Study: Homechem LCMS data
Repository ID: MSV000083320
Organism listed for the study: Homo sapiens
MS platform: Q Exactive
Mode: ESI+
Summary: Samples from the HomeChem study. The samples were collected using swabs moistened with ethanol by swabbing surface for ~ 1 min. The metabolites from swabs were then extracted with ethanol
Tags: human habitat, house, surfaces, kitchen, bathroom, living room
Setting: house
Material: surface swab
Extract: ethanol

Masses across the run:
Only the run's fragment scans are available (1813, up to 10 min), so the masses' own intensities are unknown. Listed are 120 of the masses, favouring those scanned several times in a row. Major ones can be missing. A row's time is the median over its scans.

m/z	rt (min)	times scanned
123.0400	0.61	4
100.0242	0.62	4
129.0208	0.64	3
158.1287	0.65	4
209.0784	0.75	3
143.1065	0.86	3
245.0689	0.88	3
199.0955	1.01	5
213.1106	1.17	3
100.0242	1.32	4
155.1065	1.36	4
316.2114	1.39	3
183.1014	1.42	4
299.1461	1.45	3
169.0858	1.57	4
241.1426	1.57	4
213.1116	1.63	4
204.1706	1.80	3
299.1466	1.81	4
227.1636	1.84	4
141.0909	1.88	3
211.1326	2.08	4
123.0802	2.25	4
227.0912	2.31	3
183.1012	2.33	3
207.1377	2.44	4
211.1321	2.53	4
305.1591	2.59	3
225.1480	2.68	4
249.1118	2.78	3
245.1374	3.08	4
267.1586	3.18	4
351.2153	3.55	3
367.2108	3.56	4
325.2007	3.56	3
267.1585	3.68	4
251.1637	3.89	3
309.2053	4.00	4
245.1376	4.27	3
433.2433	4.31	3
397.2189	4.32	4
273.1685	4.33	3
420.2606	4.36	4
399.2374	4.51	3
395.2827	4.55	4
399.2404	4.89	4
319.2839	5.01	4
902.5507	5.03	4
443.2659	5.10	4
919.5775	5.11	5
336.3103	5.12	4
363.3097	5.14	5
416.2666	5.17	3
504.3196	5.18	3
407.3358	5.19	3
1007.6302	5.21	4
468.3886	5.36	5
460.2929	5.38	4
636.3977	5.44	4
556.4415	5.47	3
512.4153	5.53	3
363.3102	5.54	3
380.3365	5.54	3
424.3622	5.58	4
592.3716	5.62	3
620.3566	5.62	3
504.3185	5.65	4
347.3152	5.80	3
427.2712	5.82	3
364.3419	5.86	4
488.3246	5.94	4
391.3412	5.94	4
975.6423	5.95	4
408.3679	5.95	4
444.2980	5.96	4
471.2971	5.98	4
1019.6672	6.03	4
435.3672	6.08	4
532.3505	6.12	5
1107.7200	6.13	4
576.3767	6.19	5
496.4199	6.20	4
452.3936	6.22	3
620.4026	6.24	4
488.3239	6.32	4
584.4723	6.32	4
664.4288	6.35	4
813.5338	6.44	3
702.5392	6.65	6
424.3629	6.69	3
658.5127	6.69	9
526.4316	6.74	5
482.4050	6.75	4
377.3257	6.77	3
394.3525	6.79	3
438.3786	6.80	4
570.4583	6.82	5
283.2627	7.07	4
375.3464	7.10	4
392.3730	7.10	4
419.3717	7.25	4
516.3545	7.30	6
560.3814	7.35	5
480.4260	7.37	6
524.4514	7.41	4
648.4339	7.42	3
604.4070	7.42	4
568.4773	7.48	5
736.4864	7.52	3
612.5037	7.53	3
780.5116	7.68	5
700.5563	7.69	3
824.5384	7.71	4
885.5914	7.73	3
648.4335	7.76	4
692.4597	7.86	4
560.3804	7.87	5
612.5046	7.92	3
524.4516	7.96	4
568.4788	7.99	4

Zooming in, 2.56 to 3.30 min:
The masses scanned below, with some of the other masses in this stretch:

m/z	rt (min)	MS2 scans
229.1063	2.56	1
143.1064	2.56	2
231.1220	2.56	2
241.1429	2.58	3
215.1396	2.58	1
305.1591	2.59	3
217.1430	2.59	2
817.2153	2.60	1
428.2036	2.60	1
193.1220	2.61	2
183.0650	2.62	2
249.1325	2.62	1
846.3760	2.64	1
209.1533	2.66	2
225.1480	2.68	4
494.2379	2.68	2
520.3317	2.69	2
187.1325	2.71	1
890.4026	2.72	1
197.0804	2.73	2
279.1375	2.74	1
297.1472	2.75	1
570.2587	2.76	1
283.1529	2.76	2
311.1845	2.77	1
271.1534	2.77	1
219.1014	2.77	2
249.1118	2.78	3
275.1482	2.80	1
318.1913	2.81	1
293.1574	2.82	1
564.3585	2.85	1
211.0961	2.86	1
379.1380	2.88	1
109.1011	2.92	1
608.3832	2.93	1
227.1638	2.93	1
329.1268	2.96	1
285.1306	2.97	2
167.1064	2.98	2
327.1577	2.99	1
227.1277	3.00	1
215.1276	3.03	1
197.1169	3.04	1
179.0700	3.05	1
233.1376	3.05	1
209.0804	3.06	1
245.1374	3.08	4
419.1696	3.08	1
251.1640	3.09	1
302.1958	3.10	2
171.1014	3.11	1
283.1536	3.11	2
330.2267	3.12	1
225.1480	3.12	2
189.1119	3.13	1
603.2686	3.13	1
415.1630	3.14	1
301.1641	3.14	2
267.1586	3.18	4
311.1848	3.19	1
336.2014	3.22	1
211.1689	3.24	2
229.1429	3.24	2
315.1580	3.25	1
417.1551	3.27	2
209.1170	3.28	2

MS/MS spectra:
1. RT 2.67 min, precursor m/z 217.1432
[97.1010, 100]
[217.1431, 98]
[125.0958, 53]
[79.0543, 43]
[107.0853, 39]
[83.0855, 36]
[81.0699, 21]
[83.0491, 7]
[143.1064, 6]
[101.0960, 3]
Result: A weak lead: MG 8:0;O, C11H22O5, [M+H-H2O]+. Confidence 0.70.
Annotated peaks: 79.0543 = C6H7+ | 81.0699 = C6H9+ | 83.0491 = C5H7O+ | 83.0855 = C6H11+ | 97.1010 = C7H13+ | 107.0853 = C8H11+ | 125.0958 = C8H13O+ | 143.1064 = C8H15O2+ | 217.1431 = C11H21O4+ (precursor)

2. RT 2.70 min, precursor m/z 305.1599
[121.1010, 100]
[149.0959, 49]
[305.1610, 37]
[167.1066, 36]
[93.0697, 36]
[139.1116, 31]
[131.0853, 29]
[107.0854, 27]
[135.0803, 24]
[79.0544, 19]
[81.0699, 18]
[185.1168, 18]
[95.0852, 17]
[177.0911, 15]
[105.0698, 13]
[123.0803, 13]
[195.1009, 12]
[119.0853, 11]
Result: C14H25O7+; most likely C14H24O7 as [M+H]+. No structure assigned. Confidence 0.80.
Annotated peaks: 79.0544 = C6H7+ | 81.0699 = C6H9+ | 93.0697 = C7H9+ | 95.0852 = C7H11+ | 105.0698 = C8H9+ | 107.0854 = C8H11+ | 119.0853 = C9H11+ | 121.1010 = C9H13+ | 123.0803 = C8H11O+ | 131.0853 = C10H11+ | 135.0803 = C9H11O+ | 139.1116 = C9H15O+ | 149.0959 = C10H13O+ | 167.1066 = C10H15O2+ | 177.0911 = C11H13O2+ | 185.1168 = C10H17O3+ | 195.1009 = C11H15O3+ | 305.1610 = C14H25O7+ (precursor)

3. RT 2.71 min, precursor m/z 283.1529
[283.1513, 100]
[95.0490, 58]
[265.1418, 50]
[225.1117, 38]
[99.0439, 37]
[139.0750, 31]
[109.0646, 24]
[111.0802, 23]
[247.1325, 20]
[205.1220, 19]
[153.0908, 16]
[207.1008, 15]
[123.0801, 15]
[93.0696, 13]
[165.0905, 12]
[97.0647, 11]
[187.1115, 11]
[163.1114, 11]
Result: Neutral losses: H2O to 265.1418, 2 H2O to 247.1325. Fragments with one fitting formula: 163.1114 C11H15O+, 153.0908 C9H13O2+, 123.0801 C8H11O+, 111.0802 C7H11O+, 109.0646 C7H9O+, 99.0439 C5H7O2+, 97.0647 C6H9O+, 95.0490 C6H7O+, 93.0696 C7H9+.

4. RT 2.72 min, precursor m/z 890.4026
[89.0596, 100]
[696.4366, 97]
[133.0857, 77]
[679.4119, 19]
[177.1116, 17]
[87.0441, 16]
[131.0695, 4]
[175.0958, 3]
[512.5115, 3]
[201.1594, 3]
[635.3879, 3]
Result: Fragments with one fitting formula: 133.0857 C6H13O3+, 89.0596 C4H9O2+, 87.0441 C4H7O2+. Often a marker: 133.0857 (polyethylene glycol unit), 89.0596 (polyethylene glycol unit); isomers are possible.

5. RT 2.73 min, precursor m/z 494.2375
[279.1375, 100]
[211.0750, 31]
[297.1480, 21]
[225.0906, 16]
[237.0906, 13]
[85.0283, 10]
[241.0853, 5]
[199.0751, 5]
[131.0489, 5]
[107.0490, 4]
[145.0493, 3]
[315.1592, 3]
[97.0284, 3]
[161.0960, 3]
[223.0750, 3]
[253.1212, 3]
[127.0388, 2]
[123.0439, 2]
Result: C25H36NO9+; most likely C25H32O9 as [M+NH4]+. No structure assigned. Some main peaks are unassigned, so the spectrum may be mixed.

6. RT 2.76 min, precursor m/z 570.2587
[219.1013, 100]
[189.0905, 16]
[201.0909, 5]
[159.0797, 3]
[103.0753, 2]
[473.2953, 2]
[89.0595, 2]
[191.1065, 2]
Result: Tentative formulas, best first: C33H36N3O6+ 0.40.

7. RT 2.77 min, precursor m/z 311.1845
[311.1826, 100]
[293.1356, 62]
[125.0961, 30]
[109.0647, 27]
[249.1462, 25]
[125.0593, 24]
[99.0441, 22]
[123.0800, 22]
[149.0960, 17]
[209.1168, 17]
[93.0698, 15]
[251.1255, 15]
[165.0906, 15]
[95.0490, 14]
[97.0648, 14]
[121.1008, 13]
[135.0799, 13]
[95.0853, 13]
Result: Best ion formula, uncertain: C17H27O5+. This scan alone may not settle the call. Confidence 0.84.
Annotated peaks: 93.0698 = C7H9+ | 95.0490 = C6H7O+ | 95.0853 = C7H11+ | 97.0648 = C6H9O+ | 99.0441 = C5H7O2+ | 109.0647 = C7H9O+ | 121.1008 = C9H13+ | 123.0800 = C8H11O+ | 125.0593 = C7H9O2+ | 125.0961 = C8H13O+ | 135.0799 = C9H11O+ | 149.0960 = C10H13O+ | 165.0906 = C10H13O2+ | 209.1168 = C12H17O3+ | 311.1826 = C17H27O5+ (precursor)

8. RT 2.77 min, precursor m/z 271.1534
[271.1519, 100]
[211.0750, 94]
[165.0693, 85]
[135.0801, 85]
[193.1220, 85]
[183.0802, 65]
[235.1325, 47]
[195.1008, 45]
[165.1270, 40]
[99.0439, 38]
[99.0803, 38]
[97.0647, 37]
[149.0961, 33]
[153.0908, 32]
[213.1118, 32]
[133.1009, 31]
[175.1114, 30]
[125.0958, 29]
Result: Ion formula C14H23O5+; adduct and structure open. This scan alone may not settle the call. Confidence 0.98.
Annotated peaks: 97.0647 = C6H9O+ | 99.0439 = C5H7O2+ | 99.0803 = C6H11O+ | 125.0958 = C8H13O+ | 133.1009 = C10H13+ | 135.0801 = C9H11O+ | 149.0961 = C10H13O+ | 153.0908 = C9H13O2+ | 165.1270 = C11H17O+ | 175.1114 = C12H15O+ | 183.0802 = C13H11O+ | 193.1220 = C12H17O2+ | 195.1008 = C11H15O3+ | 213.1118 = C11H17O4+ | 235.1325 = C14H19O3+ | 271.1519 = C14H23O5+ (precursor)

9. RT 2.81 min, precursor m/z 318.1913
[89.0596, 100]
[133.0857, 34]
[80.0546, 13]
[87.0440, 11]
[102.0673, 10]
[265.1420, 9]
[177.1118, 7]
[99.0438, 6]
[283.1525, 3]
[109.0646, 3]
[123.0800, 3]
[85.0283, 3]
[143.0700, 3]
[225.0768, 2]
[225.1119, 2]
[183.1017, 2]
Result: Best ion formula, uncertain: C15H28NO6+. This scan alone may not settle the call. Confidence 0.74.
Annotated peaks: 87.0440 = C4H7O2+ | 89.0596 = C4H9O2+ | 99.0438 = C5H7O2+ | 133.0857 = C6H13O3+ | 177.1118 = C8H17O4+

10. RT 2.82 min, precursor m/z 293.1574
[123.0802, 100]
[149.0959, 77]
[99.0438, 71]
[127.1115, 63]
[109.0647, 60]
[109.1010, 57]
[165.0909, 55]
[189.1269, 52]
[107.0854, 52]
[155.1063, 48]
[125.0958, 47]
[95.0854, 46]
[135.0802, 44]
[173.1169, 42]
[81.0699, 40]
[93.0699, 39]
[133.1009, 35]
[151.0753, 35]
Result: Fragments with one fitting formula: 173.1169 C9H17O3+, 165.0909 C10H13O2+, 155.1063 C9H15O2+, 151.0753 C9H11O2+, 149.0959 C10H13O+, 135.0802 C9H11O+, 133.1009 C10H13+, 127.1115 C8H15O+, 125.0958 C8H13O+, 123.0802 C8H11O+, 109.1010 C8H13+, 109.0647 C7H9O+, 107.0854 C8H11+, 99.0438 C5H7O2+, 95.0854 C7H11+, 93.0699 C7H9+, 81.0699 C6H9+. Tentative formulas, best first: C17H25O2S+ 0.31.

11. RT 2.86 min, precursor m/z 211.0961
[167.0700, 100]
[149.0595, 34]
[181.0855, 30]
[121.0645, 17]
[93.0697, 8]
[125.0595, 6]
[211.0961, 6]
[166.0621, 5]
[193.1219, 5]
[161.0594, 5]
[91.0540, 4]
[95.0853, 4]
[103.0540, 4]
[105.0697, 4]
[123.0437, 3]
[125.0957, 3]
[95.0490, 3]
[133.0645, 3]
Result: Ion formula C11H15O4+; adduct and structure open. This scan alone may not settle the call. Confidence 0.98.
Annotated peaks: 91.0540 = C7H7+ | 93.0697 = C7H9+ | 121.0645 = C8H9O+ | 125.0595 = C7H9O2+ | 149.0595 = C9H9O2+ | 161.0594 = C10H9O2+ | 167.0700 = C9H11O3+ | 181.0855 = C10H13O3+ | 211.0961 = C11H15O4+ (precursor)

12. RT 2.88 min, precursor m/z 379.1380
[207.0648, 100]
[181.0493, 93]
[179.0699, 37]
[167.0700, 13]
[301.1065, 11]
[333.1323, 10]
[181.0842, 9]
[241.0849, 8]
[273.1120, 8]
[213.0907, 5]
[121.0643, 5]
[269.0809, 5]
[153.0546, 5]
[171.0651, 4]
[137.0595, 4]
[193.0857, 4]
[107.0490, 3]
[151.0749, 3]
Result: Ion formula C19H23O8+; adduct and structure open. Confidence 1.00.
Annotated peaks: 121.0643 = C8H9O+ | 153.0546 = C8H9O3+ | 167.0700 = C9H11O3+ | 179.0699 = C10H11O3+ | 181.0493 = C9H9O4+ | 207.0648 = C11H11O4+ | 213.0907 = C14H13O2+ | 241.0849 = C15H13O3+ | 269.0809 = C16H13O4+ | 273.1120 = C16H17O4+ | 301.1065 = C17H17O5+ | 333.1323 = C18H21O6+

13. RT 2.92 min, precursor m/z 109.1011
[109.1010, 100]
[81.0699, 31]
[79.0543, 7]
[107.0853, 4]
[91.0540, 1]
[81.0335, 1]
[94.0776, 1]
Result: Ion formula C8H13+; adduct and structure open. Confidence 1.00.
Annotated peaks: 79.0543 = C6H7+ | 81.0699 = C6H9+ | 109.1010 = C8H13+ (precursor)

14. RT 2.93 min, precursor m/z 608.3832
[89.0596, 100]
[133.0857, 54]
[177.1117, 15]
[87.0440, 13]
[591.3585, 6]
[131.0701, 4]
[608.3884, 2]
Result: Level 3: C26H54O14 | [M+NH4]+ | HO-PEG13-OH or isomer | OCCOCCOCCOCCOCCOCCOCCOCCOCCOCCOCCOCCOCCO.
Annotated peaks: 87.0440 = C4H7O2+ | 89.0596 = C4H9O2+ | 133.0857 = C6H13O3+ | 177.1117 = C8H17O4+ | 608.3884 = C26H58NO14+ (precursor)

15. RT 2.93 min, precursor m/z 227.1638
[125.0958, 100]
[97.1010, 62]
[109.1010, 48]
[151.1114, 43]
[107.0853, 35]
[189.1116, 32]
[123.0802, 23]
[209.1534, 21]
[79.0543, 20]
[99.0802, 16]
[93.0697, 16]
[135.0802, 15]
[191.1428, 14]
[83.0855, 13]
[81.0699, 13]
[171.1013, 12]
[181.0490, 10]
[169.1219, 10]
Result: Ion formula C13H23O3+; adduct and structure open. Confidence 1.00.
Annotated peaks: 79.0543 = C6H7+ | 81.0699 = C6H9+ | 83.0855 = C6H11+ | 93.0697 = C7H9+ | 97.1010 = C7H13+ | 99.0802 = C6H11O+ | 107.0853 = C8H11+ | 109.1010 = C8H13+ | 123.0802 = C8H11O+ | 125.0958 = C8H13O+ | 151.1114 = C10H15O+ | 169.1219 = C10H17O2+ | 171.1013 = C9H15O3+ | 191.1428 = C13H19O+ | 209.1534 = C13H21O2+

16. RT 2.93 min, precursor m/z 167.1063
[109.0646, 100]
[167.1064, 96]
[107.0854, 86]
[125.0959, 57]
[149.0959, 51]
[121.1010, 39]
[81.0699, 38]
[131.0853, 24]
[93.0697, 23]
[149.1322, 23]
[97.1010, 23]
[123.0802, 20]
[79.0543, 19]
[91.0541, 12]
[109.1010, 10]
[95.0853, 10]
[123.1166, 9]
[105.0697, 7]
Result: Ion formula C10H15O2+; adduct and structure open. Confidence 1.00.
Annotated peaks: 79.0543 = C6H7+ | 81.0699 = C6H9+ | 91.0541 = C7H7+ | 93.0697 = C7H9+ | 95.0853 = C7H11+ | 97.1010 = C7H13+ | 105.0697 = C8H9+ | 107.0854 = C8H11+ | 109.0646 = C7H9O+ | 109.1010 = C8H13+ | 121.1010 = C9H13+ | 123.0802 = C8H11O+ | 123.1166 = C9H15+ | 125.0959 = C8H13O+ | 131.0853 = C10H11+ | 149.0959 = C10H13O+ | 167.1064 = C10H15O2+ (precursor)

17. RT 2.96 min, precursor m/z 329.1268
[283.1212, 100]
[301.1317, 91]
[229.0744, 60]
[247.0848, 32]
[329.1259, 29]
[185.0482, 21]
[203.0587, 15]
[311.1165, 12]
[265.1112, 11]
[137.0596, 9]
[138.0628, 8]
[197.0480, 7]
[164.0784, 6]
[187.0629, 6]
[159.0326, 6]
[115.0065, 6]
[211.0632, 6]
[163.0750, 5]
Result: Reads as metal adduct ion. Confidence 0.79.

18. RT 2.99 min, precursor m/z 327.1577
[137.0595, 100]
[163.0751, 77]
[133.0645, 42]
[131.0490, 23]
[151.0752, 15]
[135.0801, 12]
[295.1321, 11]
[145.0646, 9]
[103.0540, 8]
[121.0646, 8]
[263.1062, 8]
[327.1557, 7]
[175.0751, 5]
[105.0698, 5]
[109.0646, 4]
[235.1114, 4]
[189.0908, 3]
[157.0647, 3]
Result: Ion formula C20H23O4+; adduct and structure open. Confidence 1.00.
Annotated peaks: 103.0540 = C8H7+ | 105.0698 = C8H9+ | 109.0646 = C7H9O+ | 121.0646 = C8H9O+ | 131.0490 = C9H7O+ | 133.0645 = C9H9O+ | 135.0801 = C9H11O+ | 137.0595 = C8H9O2+ | 145.0646 = C10H9O+ | 151.0752 = C9H11O2+ | 163.0751 = C10H11O2+ | 175.0751 = C11H11O2+ | 263.1062 = C18H15O2+ | 295.1321 = C19H19O3+ | 327.1557 = C20H23O4+ (precursor)

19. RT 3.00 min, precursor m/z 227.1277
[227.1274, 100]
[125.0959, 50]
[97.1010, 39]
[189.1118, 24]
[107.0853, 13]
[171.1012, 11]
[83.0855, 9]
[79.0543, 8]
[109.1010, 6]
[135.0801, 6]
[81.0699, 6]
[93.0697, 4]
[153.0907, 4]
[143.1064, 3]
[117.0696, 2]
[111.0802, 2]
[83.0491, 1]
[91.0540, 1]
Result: Ion formula C12H19O4+; adduct and structure open. Confidence 1.00.
Annotated peaks: 79.0543 = C6H7+ | 81.0699 = C6H9+ | 83.0855 = C6H11+ | 93.0697 = C7H9+ | 97.1010 = C7H13+ | 107.0853 = C8H11+ | 109.1010 = C8H13+ | 117.0696 = C9H9+ | 125.0959 = C8H13O+ | 135.0801 = C9H11O+ | 143.1064 = C8H15O2+ | 153.0907 = C9H13O2+ | 171.1012 = C9H15O3+ | 189.1118 = C9H17O4+ | 227.1274 = C12H19O4+ (precursor)

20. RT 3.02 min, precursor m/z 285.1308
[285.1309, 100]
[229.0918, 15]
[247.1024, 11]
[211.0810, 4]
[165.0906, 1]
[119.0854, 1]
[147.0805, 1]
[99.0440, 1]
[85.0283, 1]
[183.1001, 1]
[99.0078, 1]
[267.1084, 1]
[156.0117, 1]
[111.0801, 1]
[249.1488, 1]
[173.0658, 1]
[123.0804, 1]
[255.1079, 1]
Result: Best ion formula, uncertain: C12H22NaO6+. This ion alone may not settle the call.

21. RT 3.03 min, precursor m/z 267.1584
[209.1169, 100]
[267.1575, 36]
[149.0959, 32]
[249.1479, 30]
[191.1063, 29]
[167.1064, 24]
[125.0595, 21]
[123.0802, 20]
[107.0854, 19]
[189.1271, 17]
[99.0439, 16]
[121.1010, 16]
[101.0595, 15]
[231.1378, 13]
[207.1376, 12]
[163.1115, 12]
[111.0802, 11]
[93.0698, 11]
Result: Ion formula C15H23O4+; adduct and structure open. Confidence 1.00.
Annotated peaks: 93.0698 = C7H9+ | 99.0439 = C5H7O2+ | 101.0595 = C5H9O2+ | 107.0854 = C8H11+ | 111.0802 = C7H11O+ | 121.1010 = C9H13+ | 123.0802 = C8H11O+ | 125.0595 = C7H9O2+ | 149.0959 = C10H13O+ | 163.1115 = C11H15O+ | 167.1064 = C10H15O2+ | 189.1271 = C13H17O+ | 191.1063 = C12H15O2+ | 207.1376 = C13H19O2+ | 209.1169 = C12H17O3+ | 231.1378 = C15H19O2+ | 249.1479 = C15H21O3+ | 267.1575 = C15H23O4+ (precursor)

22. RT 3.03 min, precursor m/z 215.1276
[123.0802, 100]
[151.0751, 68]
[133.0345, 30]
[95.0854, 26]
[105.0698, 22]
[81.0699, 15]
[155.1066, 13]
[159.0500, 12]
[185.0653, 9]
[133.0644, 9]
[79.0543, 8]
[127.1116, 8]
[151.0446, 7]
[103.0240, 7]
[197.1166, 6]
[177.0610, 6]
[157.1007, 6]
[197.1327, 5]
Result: C11H19O4+; most likely C11H18O4 as [M+H]+. No structure assigned. Confidence 0.90.
Annotated peaks: 79.0543 = C6H7+ | 81.0699 = C6H9+ | 95.0854 = C7H11+ | 105.0698 = C8H9+ | 123.0802 = C8H11O+ | 127.1116 = C8H15O+ | 133.0644 = C9H9O+ | 151.0751 = C9H11O2+ | 155.1066 = C9H15O2+ | 197.1166 = C11H17O3+

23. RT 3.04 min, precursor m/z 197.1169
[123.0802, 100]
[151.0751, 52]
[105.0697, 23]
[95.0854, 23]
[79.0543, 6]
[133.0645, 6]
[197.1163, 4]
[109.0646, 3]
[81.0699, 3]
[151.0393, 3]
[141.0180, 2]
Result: Appears at about the same time as scan 22, and together they fit one molecule, C11H18O4, as [M+H]+ there and [M+H-H2O]+ here. That would make the ion C11H17O3+.
Annotated peaks: 79.0543 = C6H7+ | 95.0854 = C7H11+ | 105.0697 = C8H9+ | 123.0802 = C8H11O+ | 133.0645 = C9H9O+ | 151.0751 = C9H11O2+ | 197.1163 = C11H17O3+ (precursor)

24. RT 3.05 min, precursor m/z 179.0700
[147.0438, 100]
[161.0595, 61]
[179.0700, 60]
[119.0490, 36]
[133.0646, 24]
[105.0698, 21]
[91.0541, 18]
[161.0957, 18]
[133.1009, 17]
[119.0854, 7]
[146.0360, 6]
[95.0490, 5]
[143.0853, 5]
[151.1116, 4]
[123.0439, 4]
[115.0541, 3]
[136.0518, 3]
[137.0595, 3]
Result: [M+H]+ of Coniferyl aldehyde (C10H10O3); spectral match. COc1cc(C=CC=O)ccc1O. Compound class: Phenols.
Annotated peaks: 91.0541 = C7H7+ benzyl/tropylium | 95.0490 = C6H7O+ | 105.0698 = C8H9+ | 115.0541 = C9H7+ | 119.0490 = C8H7O+ | 123.0439 = C7H7O2+ (*c1ccc(O)c(OC)c1) | 133.0646 = C9H9O+ | 137.0595 = C8H9O2+ | 147.0438 = C9H7O2+ coumaroyl acylium | 161.0595 = C10H9O2+ | 179.0700 = C10H11O3+ (precursor)

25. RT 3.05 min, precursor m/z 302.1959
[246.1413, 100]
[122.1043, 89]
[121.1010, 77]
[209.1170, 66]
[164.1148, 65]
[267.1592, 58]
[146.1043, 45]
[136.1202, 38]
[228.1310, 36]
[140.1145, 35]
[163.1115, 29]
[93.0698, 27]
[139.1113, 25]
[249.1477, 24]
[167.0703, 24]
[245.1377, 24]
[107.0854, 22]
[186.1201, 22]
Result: Best ion formula, uncertain: C15H28NO5+.

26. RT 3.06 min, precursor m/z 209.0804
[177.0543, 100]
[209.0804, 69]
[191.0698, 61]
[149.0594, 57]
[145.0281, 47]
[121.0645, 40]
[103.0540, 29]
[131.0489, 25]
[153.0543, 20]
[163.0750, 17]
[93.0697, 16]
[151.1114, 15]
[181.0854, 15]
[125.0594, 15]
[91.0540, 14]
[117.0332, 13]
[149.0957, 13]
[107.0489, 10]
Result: Level 3: C11H12O4 | [M+H]+ | Sinapaldehyde or isomer | COc1cc(C=CC=O)cc(OC)c1O. Class: Phenols.
Annotated peaks: 91.0540 = C7H7+ | 93.0697 = C7H9+ | 103.0540 = C8H7+ | 107.0489 = C7H7O+ | 117.0332 = C8H5O+ | 121.0645 = C8H9O+ | 131.0489 = C9H7O+ | 145.0281 = C9H5O2+ | 149.0594 = C9H9O2+ | 153.0543 = C8H9O3+ | 177.0543 = C10H9O3+ | 191.0698 = C11H11O3+ | 209.0804 = C11H13O4+ (precursor)

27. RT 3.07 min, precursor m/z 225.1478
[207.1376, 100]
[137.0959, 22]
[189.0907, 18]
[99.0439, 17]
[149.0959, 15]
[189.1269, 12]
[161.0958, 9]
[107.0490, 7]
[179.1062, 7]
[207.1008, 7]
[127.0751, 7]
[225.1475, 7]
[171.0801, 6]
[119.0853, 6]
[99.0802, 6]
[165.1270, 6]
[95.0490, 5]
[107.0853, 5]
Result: C13H21O3+; most likely C13H20O3 as [M+H]+. No structure assigned. Confidence 0.93.
Annotated peaks: 95.0490 = C6H7O+ | 99.0439 = C5H7O2+ | 99.0802 = C6H11O+ | 107.0490 = C7H7O+ | 107.0853 = C8H11+ | 119.0853 = C9H11+ | 127.0751 = C7H11O2+ | 137.0959 = C9H13O+ | 149.0959 = C10H13O+ | 161.0958 = C11H13O+ | 165.1270 = C11H17O+ | 179.1062 = C11H15O2+ | 189.1269 = C13H17O+ | 207.1376 = C13H19O2+ | 225.1475 = C13H21O3+ (precursor)

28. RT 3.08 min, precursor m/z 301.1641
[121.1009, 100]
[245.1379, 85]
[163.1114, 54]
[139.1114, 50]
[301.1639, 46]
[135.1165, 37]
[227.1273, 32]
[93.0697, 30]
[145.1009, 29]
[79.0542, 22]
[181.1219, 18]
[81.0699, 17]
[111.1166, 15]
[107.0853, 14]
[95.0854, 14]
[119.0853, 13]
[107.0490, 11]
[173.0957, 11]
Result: Ion formula C15H25O6+; adduct and structure open. Confidence 0.99.
Annotated peaks: 79.0542 = C6H7+ | 81.0699 = C6H9+ | 93.0697 = C7H9+ | 95.0854 = C7H11+ | 107.0490 = C7H7O+ | 107.0853 = C8H11+ | 111.1166 = C8H15+ | 119.0853 = C9H11+ | 121.1009 = C9H13+ | 135.1165 = C10H15+ | 139.1114 = C9H15O+ | 145.1009 = C11H13+ | 163.1114 = C11H15O+ | 173.0957 = C12H13O+ | 181.1219 = C11H17O2+ | 227.1273 = C12H19O4+ | 245.1379 = C12H21O5+ | 301.1639 = C15H25O6+ (precursor)

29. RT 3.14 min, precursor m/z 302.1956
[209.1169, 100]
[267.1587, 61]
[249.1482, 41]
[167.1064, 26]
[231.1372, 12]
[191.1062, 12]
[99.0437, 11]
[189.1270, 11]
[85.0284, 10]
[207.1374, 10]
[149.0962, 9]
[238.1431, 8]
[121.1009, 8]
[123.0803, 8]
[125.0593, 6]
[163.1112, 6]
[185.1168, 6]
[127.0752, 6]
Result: Ion formula C15H28NO5+; adduct and structure open. Confidence 1.00.
Annotated peaks: 85.0284 = C4H5O2+ | 99.0437 = C5H7O2+ | 121.1009 = C9H13+ | 123.0803 = C8H11O+ | 125.0593 = C7H9O2+ | 127.0752 = C7H11O2+ | 149.0962 = C10H13O+ | 163.1112 = C11H15O+ | 167.1064 = C10H15O2+ | 185.1168 = C10H17O3+ | 189.1270 = C13H17O+ | 191.1062 = C12H15O2+ | 207.1374 = C13H19O2+ | 209.1169 = C12H17O3+ | 231.1372 = C15H19O2+ | 238.1431 = C13H20NO3+ | 249.1482 = C15H21O3+ | 267.1587 = C15H23O4+

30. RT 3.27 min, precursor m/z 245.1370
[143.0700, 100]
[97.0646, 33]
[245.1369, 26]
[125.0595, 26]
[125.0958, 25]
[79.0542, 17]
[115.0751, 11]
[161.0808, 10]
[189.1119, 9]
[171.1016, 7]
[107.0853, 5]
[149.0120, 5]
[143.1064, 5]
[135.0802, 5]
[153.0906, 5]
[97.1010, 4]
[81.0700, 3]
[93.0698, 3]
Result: Best ion formula, uncertain: C12H21O5+. This ion alone may not settle the call. Confidence 0.73.
Annotated peaks: 79.0542 = C6H7+ | 97.0646 = C6H9O+ | 97.1010 = C7H13+ | 107.0853 = C8H11+ | 115.0751 = C6H11O2+ | 125.0595 = C7H9O2+ | 125.0958 = C8H13O+ | 135.0802 = C9H11O+ | 143.0700 = C7H11O3+ | 143.1064 = C8H15O2+ | 153.0906 = C9H13O2+ | 161.0808 = C7H13O4+ | 171.1016 = C9H15O3+ | 189.1119 = C9H17O4+ | 245.1369 = C12H21O5+ (precursor)

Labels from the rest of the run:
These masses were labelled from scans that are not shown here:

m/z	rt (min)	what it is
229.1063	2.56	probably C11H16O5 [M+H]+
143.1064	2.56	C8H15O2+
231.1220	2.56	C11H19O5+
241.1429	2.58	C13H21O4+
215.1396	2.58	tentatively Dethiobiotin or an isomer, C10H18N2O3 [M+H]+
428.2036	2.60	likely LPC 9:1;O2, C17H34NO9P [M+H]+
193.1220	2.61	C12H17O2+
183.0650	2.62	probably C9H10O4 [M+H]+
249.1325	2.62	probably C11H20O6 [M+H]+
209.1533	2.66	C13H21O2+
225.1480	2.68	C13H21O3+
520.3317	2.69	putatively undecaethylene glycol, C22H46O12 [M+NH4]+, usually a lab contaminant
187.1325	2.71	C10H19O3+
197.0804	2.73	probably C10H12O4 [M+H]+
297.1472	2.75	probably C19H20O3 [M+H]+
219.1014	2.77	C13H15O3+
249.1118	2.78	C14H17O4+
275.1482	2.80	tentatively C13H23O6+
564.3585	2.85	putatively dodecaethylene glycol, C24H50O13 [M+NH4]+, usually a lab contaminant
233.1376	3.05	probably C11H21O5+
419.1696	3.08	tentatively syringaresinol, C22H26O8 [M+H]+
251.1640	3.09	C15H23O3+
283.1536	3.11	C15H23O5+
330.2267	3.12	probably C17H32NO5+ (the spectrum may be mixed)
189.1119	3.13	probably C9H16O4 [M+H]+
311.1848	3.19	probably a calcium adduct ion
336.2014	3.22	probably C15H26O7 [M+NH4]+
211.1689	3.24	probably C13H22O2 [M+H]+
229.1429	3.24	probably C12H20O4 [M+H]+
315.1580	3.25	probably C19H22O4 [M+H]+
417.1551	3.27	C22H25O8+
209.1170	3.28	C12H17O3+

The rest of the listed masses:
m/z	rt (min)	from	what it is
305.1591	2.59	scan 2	probably C14H24O7 [M+H]+
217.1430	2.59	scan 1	tentatively MG 8:0;O, C11H22O5 [M+H-H2O]+
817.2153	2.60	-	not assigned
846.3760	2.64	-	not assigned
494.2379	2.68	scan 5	probably C25H32O9 [M+NH4]+ (the spectrum may be mixed)
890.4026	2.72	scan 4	not assigned
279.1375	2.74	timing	probably [M+H-H2O]+ of the molecule that gives 297.1472 (C19H20O3)
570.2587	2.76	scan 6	not assigned
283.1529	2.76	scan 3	not assigned
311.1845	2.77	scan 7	tentatively C17H27O5+
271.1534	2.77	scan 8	probably C14H23O5+
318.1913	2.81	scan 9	tentatively C15H28NO6+
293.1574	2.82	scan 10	not assigned
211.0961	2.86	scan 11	probably C11H15O4+
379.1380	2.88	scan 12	C19H23O8+
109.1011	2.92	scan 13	C8H13+
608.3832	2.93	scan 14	tentatively HO-PEG13-OH or an isomer, C26H54O14 [M+NH4]+, usually a lab contaminant
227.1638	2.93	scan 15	C13H23O3+
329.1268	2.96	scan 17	probably a metal adduct ion
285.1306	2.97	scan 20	tentatively C12H22NaO6+
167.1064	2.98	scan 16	C10H15O2+
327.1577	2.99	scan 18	C20H23O4+
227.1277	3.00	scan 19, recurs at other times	C12H19O4+ (perhaps background, or a peak's tail)
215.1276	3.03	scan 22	probably C11H18O4 [M+H]+
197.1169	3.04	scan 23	C11H17O3+
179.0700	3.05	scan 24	putatively Coniferyl aldehyde, C10H10O3 [M+H]+
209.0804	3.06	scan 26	tentatively Sinapaldehyde or an isomer, C11H12O4 [M+H]+
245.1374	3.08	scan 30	tentatively C12H21O5+
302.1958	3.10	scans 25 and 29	tentatively C15H28NO5+
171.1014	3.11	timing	probably [M+H-H2O]+ of the molecule that gives 189.1119 (C9H16O4)
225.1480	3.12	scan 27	probably C13H20O3 [M+H]+
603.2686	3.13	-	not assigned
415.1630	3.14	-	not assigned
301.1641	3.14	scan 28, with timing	probably [M+H-H2O]+ of the molecule that gives 336.2014 (C15H26O7)
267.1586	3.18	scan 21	C15H23O4+

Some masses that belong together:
- At 2.75 min, 2 masses probably come from one molecule, C19H20O3: 297.1472 [M+H]+ and 279.1375 [M+H-H2O]+.
- At 3.13 min, 2 masses probably come from one molecule, C9H16O4: 189.1119 [M+H]+ and 171.1014 [M+H-H2O]+.
- At 3.22 min, 2 masses probably come from one molecule, C15H26O7: 336.2014 [M+NH4]+ and 301.1641 [M+H-H2O]+.